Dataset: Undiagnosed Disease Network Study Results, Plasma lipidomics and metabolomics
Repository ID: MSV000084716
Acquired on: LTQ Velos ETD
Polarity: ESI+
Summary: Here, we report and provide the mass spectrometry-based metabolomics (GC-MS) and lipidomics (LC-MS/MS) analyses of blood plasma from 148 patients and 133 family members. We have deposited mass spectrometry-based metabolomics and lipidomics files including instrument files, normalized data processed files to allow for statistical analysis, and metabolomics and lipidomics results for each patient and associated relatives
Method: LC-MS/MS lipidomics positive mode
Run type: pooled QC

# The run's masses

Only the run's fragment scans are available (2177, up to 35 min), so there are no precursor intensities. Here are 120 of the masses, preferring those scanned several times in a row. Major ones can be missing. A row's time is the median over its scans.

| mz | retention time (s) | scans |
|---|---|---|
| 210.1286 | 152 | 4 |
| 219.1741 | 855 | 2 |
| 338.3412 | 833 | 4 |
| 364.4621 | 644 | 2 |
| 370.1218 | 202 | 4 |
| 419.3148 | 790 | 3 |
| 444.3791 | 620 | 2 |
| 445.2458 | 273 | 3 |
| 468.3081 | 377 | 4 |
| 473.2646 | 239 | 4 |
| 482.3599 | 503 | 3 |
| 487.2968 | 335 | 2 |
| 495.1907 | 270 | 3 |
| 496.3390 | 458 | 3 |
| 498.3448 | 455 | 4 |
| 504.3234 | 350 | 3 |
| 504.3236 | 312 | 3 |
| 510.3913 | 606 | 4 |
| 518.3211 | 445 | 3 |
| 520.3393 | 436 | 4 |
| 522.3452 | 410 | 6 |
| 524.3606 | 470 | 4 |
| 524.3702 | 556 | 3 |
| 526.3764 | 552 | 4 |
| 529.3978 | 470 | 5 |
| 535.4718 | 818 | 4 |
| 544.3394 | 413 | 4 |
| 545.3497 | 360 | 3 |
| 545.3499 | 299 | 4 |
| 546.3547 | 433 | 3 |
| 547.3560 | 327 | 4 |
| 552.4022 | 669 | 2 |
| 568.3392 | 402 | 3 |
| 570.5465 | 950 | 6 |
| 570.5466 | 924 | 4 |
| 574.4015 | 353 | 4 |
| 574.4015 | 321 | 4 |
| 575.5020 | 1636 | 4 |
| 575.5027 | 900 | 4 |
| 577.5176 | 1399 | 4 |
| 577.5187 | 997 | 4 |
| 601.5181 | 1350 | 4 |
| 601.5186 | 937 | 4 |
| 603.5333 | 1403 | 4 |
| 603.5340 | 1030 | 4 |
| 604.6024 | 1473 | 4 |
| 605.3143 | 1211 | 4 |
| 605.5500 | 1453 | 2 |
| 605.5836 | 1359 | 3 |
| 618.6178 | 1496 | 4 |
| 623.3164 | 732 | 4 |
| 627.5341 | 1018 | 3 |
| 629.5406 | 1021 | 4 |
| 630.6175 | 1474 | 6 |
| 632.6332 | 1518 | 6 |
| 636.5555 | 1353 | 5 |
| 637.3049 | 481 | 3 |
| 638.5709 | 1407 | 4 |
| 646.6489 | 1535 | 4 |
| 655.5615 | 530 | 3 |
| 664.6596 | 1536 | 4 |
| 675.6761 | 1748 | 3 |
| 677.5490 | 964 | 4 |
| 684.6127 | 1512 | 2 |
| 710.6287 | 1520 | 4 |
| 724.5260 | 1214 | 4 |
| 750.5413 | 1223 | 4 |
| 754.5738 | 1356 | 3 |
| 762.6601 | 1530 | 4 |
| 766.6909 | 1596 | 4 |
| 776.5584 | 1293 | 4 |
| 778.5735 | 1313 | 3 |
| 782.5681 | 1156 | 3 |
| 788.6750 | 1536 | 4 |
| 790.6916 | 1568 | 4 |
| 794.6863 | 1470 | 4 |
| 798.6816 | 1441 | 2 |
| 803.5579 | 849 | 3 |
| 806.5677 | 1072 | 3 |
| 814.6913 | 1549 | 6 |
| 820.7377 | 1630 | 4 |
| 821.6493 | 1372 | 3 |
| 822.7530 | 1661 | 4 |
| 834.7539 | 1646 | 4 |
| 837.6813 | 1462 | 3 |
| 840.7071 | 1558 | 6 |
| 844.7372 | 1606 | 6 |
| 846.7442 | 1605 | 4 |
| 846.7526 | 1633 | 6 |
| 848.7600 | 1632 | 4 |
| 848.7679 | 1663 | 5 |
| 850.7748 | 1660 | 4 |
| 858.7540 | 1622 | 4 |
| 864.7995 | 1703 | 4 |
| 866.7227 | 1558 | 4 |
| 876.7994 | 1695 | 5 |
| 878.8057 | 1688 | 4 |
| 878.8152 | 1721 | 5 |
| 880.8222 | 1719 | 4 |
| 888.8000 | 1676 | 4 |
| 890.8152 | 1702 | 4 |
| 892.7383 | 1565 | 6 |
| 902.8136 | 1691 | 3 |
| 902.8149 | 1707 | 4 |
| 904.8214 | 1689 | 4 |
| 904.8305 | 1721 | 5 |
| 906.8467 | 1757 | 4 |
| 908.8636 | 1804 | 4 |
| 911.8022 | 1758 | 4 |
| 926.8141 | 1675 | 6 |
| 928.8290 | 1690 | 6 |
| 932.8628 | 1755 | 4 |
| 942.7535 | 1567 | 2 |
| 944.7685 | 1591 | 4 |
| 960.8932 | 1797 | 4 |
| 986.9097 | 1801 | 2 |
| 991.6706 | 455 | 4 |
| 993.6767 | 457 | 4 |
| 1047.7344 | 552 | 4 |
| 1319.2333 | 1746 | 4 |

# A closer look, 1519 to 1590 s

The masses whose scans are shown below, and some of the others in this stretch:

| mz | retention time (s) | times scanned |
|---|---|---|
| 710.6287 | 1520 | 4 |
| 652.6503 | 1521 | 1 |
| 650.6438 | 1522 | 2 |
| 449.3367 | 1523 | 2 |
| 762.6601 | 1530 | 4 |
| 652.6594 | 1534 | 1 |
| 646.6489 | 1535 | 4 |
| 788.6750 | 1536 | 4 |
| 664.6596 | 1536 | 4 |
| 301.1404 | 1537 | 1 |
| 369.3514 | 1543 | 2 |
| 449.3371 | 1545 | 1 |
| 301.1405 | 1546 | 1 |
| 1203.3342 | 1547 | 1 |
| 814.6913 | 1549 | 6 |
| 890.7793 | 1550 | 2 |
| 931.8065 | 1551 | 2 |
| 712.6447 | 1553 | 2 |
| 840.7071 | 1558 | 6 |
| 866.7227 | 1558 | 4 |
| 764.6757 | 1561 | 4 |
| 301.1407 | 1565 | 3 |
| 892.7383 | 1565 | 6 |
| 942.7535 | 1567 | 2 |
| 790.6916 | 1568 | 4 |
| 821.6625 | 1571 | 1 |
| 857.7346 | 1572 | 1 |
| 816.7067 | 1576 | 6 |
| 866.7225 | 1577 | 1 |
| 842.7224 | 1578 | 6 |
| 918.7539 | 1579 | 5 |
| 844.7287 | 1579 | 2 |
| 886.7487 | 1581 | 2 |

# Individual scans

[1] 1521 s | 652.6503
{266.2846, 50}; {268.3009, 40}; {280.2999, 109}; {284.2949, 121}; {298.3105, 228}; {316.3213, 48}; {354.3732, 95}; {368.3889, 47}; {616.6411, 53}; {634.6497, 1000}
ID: Best ion formula, uncertain: C42H84NO3+. What was isolated is the M+2 isotope of that ion.

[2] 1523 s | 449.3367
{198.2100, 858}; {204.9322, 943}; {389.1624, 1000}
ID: Best ion formula, uncertain: C26H45N2O4+. This scan alone may not settle the call.

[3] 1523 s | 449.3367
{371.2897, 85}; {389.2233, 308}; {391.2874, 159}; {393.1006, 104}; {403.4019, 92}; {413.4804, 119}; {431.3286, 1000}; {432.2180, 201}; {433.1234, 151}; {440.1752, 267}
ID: Best ion formula, uncertain: C26H45N2O4+.

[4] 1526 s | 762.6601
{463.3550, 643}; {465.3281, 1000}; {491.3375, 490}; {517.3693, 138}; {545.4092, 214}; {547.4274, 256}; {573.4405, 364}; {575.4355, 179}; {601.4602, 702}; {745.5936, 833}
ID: Ion formula C47H88NO6+; adduct and structure open. This scan alone may not settle the call. Some main peaks are unassigned, so the spectrum may be mixed.

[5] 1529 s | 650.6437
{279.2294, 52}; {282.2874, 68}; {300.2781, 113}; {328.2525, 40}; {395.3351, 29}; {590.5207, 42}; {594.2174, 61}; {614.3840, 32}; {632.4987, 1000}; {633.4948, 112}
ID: Ion formula C42H84NO3+; adduct and structure open. This scan alone may not settle the call. Some main peaks are unassigned, so the spectrum may be mixed.

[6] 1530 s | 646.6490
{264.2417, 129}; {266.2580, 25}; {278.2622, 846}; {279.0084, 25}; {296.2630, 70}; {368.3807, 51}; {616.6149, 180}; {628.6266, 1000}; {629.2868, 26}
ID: Ion formula C43H84NO2+; adduct and structure open. This scan alone may not settle the call. Some main peaks are unassigned, so the spectrum may be mixed.

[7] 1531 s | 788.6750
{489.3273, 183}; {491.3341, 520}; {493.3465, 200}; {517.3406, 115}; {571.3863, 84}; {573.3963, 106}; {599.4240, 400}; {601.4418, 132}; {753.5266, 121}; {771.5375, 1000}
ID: Best ion formula, uncertain: C49H90NO6+. This scan alone may not settle the call. Some main peaks are unassigned, so the spectrum may be mixed.

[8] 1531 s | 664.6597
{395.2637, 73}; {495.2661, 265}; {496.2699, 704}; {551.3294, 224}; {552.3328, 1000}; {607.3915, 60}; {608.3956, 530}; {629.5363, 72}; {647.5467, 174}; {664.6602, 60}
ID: Best ion formula, uncertain: C43H86NO3+. Some main peaks are unassigned, so the spectrum may be mixed.

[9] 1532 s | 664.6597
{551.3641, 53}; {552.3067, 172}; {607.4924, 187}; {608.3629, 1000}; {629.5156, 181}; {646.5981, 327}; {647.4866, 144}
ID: Best ion formula, uncertain: C43H86NO3+. This scan alone may not settle the call. Some main peaks are unassigned, so the spectrum may be mixed.

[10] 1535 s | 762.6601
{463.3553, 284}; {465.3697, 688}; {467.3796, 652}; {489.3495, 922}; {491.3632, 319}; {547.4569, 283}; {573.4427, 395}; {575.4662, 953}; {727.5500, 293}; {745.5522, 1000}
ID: Best ion formula, uncertain: C47H88NO6+. Some main peaks are unassigned, so the spectrum may be mixed.

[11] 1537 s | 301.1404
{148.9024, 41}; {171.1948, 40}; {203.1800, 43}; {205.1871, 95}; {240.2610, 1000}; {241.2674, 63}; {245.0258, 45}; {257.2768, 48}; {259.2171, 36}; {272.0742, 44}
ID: Best ion formula, uncertain: C16H22NaO4+. This scan alone may not settle the call. Some main peaks are unassigned, so the spectrum may be mixed.

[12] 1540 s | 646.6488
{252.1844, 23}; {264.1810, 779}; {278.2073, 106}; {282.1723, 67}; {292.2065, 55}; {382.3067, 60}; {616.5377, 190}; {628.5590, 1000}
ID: Likely inorganic or metal-containing ion. Confidence 0.80.

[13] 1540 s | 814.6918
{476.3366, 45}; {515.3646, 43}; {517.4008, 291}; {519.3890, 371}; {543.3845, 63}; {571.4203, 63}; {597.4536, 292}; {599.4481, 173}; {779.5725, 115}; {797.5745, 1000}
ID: Best ion formula, uncertain: C51H92NO6+. Some main peaks are unassigned, so the spectrum may be mixed.

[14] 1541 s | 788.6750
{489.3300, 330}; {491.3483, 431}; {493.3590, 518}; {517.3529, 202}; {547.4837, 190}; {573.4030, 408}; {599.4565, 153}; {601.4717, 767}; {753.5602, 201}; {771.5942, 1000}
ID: Best ion formula, uncertain: C49H90NO6+. Some main peaks are unassigned, so the spectrum may be mixed.

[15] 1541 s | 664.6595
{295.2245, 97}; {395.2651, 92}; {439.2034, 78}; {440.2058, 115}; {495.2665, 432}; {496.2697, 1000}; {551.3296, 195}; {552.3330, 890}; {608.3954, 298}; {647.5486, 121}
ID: Best ion formula, uncertain: C43H86NO3+. Some main peaks are unassigned, so the spectrum may be mixed.

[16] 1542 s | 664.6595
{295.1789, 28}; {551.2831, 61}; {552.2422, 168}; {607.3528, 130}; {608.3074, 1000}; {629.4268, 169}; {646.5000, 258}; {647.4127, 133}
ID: Ion formula C43H86NO3+; adduct and structure open. This scan alone may not settle the call. Some main peaks are unassigned, so the spectrum may be mixed.

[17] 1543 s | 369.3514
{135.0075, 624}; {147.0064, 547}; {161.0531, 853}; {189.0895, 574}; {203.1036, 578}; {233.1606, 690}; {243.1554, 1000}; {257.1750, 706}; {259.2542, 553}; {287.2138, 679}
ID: Ion formula C27H45+; adduct and structure open. This scan alone may not settle the call. Some main peaks are unassigned, so the spectrum may be mixed.

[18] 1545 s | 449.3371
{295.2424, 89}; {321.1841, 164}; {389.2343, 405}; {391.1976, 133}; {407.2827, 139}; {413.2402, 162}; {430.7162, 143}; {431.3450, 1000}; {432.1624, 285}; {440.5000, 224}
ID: Best ion formula, uncertain: C26H45N2O4+. This scan alone may not settle the call. Some main peaks are unassigned, so the spectrum may be mixed.

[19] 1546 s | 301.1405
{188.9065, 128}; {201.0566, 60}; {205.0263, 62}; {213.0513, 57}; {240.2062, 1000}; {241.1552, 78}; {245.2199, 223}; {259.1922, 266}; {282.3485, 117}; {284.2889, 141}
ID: Best ion formula, uncertain: C16H22NaO4+. This scan alone may not settle the call. Some main peaks are unassigned, so the spectrum may be mixed.

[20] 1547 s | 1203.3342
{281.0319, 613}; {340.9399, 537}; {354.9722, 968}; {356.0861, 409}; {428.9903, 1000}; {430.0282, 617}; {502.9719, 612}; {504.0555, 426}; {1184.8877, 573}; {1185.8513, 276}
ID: Likely siloxane background ion. This scan alone may not settle the call. Confidence 0.93.

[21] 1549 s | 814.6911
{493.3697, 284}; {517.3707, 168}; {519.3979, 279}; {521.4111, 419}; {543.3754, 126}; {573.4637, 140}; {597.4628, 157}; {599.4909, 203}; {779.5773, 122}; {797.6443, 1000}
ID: Best ion formula, uncertain: C51H92NO6+. Some main peaks are unassigned, so the spectrum may be mixed.

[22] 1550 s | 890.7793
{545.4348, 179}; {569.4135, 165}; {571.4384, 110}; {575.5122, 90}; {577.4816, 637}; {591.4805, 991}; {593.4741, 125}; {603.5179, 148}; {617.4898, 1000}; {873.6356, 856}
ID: Best ion formula, uncertain: C55H104NO7+. This scan alone may not settle the call. Some main peaks are unassigned, so the spectrum may be mixed.

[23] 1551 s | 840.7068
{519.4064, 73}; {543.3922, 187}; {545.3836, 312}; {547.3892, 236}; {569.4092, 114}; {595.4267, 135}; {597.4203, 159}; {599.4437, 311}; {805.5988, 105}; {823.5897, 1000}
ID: Best ion formula, uncertain: C53H94NO6+. This scan alone may not settle the call. Some main peaks are unassigned, so the spectrum may be mixed.

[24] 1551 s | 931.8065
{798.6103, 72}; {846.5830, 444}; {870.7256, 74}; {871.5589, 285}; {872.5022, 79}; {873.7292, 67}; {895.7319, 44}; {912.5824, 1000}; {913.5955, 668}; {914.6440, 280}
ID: Best ion formula, uncertain: C57H107N2O7+. This ion alone may not settle the call.

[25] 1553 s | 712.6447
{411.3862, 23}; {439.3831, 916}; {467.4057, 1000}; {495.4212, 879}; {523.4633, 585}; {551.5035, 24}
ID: Ion formula C43H86NO6+; adduct and structure open.

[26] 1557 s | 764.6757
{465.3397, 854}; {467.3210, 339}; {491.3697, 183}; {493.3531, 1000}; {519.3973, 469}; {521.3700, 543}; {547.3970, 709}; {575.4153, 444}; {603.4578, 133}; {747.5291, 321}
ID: Best ion formula, uncertain: C47H90NO6+. This scan alone may not settle the call. Some main peaks are unassigned, so the spectrum may be mixed.

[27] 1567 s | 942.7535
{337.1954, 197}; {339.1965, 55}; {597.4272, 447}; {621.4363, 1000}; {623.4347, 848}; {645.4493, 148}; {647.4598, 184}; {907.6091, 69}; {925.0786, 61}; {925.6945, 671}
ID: Best ion formula, uncertain: C61H100NO6+. This scan alone may not settle the call.

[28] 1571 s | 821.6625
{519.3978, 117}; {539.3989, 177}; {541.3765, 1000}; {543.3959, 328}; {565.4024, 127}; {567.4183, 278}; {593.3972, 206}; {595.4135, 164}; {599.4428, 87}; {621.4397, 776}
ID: Best ion formula, uncertain: C51H90NaO6+. This scan alone may not settle the call. Some main peaks are unassigned, so the spectrum may be mixed.

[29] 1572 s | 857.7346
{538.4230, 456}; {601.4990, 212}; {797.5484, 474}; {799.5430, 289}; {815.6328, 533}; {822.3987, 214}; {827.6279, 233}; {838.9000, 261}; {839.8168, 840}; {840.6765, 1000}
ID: Best ion formula, uncertain: C53H97N2O6+. This ion alone may not settle the call. Some main peaks are unassigned, so the spectrum may be mixed.

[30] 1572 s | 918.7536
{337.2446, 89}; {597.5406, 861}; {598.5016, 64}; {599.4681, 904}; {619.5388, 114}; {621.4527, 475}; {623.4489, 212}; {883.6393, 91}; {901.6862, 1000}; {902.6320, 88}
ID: Best ion formula, uncertain: C59H100NO6+. Confidence 0.84. Class: Glycerolipids. This scan alone may not settle the call.
Assigned peaks:
- m/z 597.5406 C44H69+
- m/z 599.4681 C38H63O5+
- m/z 621.4527 C40H61O5+

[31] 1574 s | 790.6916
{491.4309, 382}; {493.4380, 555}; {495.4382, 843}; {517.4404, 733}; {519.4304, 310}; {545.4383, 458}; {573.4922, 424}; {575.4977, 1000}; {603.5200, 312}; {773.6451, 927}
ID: Best ion formula, uncertain: C49H92NO6+.

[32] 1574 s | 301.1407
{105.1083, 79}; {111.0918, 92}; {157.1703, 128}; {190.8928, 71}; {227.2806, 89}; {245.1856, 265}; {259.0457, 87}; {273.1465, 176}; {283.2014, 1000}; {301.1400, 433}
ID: Best ion formula, uncertain: C16H22NaO4+. This scan alone may not settle the call. Some main peaks are unassigned, so the spectrum may be mixed.

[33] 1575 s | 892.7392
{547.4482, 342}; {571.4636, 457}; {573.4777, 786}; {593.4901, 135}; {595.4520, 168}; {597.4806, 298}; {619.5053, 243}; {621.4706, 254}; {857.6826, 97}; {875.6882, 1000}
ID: Best ion formula, uncertain: C57H98NO6+.

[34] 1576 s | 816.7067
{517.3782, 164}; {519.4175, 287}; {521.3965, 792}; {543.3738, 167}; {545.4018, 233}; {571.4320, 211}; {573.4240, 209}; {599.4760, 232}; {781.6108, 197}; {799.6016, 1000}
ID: Best ion formula, uncertain: C51H94NO6+. Some main peaks are unassigned, so the spectrum may be mixed.

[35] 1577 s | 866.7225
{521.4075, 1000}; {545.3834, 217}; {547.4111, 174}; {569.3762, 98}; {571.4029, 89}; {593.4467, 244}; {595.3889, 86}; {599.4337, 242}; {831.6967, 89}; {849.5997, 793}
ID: Ion formula C55H96NO6+; adduct and structure open. Confidence 0.91. Class: Glycerolipids.
Assigned peaks:
- m/z 521.4075 C31H55NO5+•
- m/z 545.3834 C33H53O6+
- m/z 593.4467 C38H59NO4+•

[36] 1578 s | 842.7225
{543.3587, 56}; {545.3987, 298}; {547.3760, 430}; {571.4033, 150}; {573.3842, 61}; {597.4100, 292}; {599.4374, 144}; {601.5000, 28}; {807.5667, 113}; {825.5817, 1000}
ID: Ion formula C53H96NO6+; adduct and structure open. This scan alone may not settle the call. Some main peaks are unassigned, so the spectrum may be mixed.

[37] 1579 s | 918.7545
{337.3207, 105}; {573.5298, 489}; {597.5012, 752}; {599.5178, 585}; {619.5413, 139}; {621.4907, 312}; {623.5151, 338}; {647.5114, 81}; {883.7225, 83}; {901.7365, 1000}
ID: Best ion formula, uncertain: C59H100NO6+.

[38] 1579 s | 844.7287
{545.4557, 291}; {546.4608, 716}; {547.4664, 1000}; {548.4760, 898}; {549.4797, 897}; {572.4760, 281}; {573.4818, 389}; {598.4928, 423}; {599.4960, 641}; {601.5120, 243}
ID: Ion formula C53H96NO6+; adduct and structure open. What was isolated is the M+2 isotope of that ion.

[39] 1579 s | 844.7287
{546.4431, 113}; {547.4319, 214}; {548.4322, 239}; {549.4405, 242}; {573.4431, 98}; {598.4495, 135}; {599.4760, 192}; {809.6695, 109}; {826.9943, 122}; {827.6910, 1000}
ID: Ion formula C53H96NO6+; adduct and structure open. What was isolated is the M+2 isotope of that ion.

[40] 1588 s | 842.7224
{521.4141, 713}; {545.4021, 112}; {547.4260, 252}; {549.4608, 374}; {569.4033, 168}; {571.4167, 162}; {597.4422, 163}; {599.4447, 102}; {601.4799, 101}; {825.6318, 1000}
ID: Best ion formula, uncertain: C53H96NO6+. Some main peaks are unassigned, so the spectrum may be mixed.

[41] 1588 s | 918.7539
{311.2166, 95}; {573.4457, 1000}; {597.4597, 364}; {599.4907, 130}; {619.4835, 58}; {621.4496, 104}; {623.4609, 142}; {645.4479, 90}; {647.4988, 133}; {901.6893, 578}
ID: Best ion formula, uncertain: C59H100NO6+.

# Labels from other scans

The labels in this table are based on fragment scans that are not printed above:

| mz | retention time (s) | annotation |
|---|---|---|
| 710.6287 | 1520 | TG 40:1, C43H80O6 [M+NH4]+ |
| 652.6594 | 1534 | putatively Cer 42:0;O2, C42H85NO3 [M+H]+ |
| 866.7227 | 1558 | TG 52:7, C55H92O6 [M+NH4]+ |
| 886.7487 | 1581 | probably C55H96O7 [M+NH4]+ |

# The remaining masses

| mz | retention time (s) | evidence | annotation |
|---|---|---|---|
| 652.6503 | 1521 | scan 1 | perhaps an isotope peak of C42H84NO3+ |
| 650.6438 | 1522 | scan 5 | probably C42H84NO3+ (the spectrum may be mixed) |
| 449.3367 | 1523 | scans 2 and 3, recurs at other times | tentatively C26H45N2O4+ (perhaps background, or a peak's tail) |
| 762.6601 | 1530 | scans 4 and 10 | probably C47H88NO6+ (the spectrum may be mixed) |
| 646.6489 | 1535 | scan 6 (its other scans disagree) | probably C43H84NO2+ (the spectrum may be mixed) |
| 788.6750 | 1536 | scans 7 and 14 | tentatively C49H90NO6+ (the spectrum may be mixed) |
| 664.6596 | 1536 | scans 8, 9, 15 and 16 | tentatively C43H86NO3+ (the spectrum may be mixed) |
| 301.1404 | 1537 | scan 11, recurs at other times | tentatively C16H22NaO4+ (the spectrum may be mixed) (perhaps background, or a peak's tail) |
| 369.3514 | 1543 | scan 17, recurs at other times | probably C27H45+ (the spectrum may be mixed) (perhaps background, or a peak's tail) |
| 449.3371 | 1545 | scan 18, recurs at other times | tentatively C26H45N2O4+ (the spectrum may be mixed) (perhaps background, or a peak's tail) |
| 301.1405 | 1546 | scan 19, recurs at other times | tentatively C16H22NaO4+ (the spectrum may be mixed) (perhaps background, or a peak's tail) |
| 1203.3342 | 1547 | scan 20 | probably a siloxane background ion |
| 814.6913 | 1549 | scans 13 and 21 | tentatively C51H92NO6+ (the spectrum may be mixed) |
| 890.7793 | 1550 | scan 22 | tentatively C55H104NO7+ (the spectrum may be mixed) |
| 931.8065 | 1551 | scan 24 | tentatively C57H107N2O7+ |
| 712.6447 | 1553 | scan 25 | probably C43H86NO6+ |
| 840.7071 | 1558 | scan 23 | tentatively C53H94NO6+ (the spectrum may be mixed) |
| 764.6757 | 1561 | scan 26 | tentatively C47H90NO6+ (the spectrum may be mixed) |
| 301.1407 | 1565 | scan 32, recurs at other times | tentatively C16H22NaO4+ (the spectrum may be mixed) (perhaps background, or a peak's tail) |
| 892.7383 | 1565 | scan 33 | tentatively C57H98NO6+ |
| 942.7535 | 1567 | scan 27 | tentatively C61H100NO6+ |
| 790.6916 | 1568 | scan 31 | tentatively C49H92NO6+ |
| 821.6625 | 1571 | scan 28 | tentatively C51H90NaO6+ (the spectrum may be mixed) |
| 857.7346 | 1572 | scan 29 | tentatively C53H97N2O6+ (the spectrum may be mixed) |
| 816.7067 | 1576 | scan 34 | tentatively C51H94NO6+ (the spectrum may be mixed) |
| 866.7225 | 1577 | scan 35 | C55H96NO6+ |
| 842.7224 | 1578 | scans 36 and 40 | probably C53H96NO6+ (the spectrum may be mixed) |
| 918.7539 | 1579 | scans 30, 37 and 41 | tentatively C59H100NO6+ |
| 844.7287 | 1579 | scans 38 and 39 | perhaps an isotope peak of C53H96NO6+ |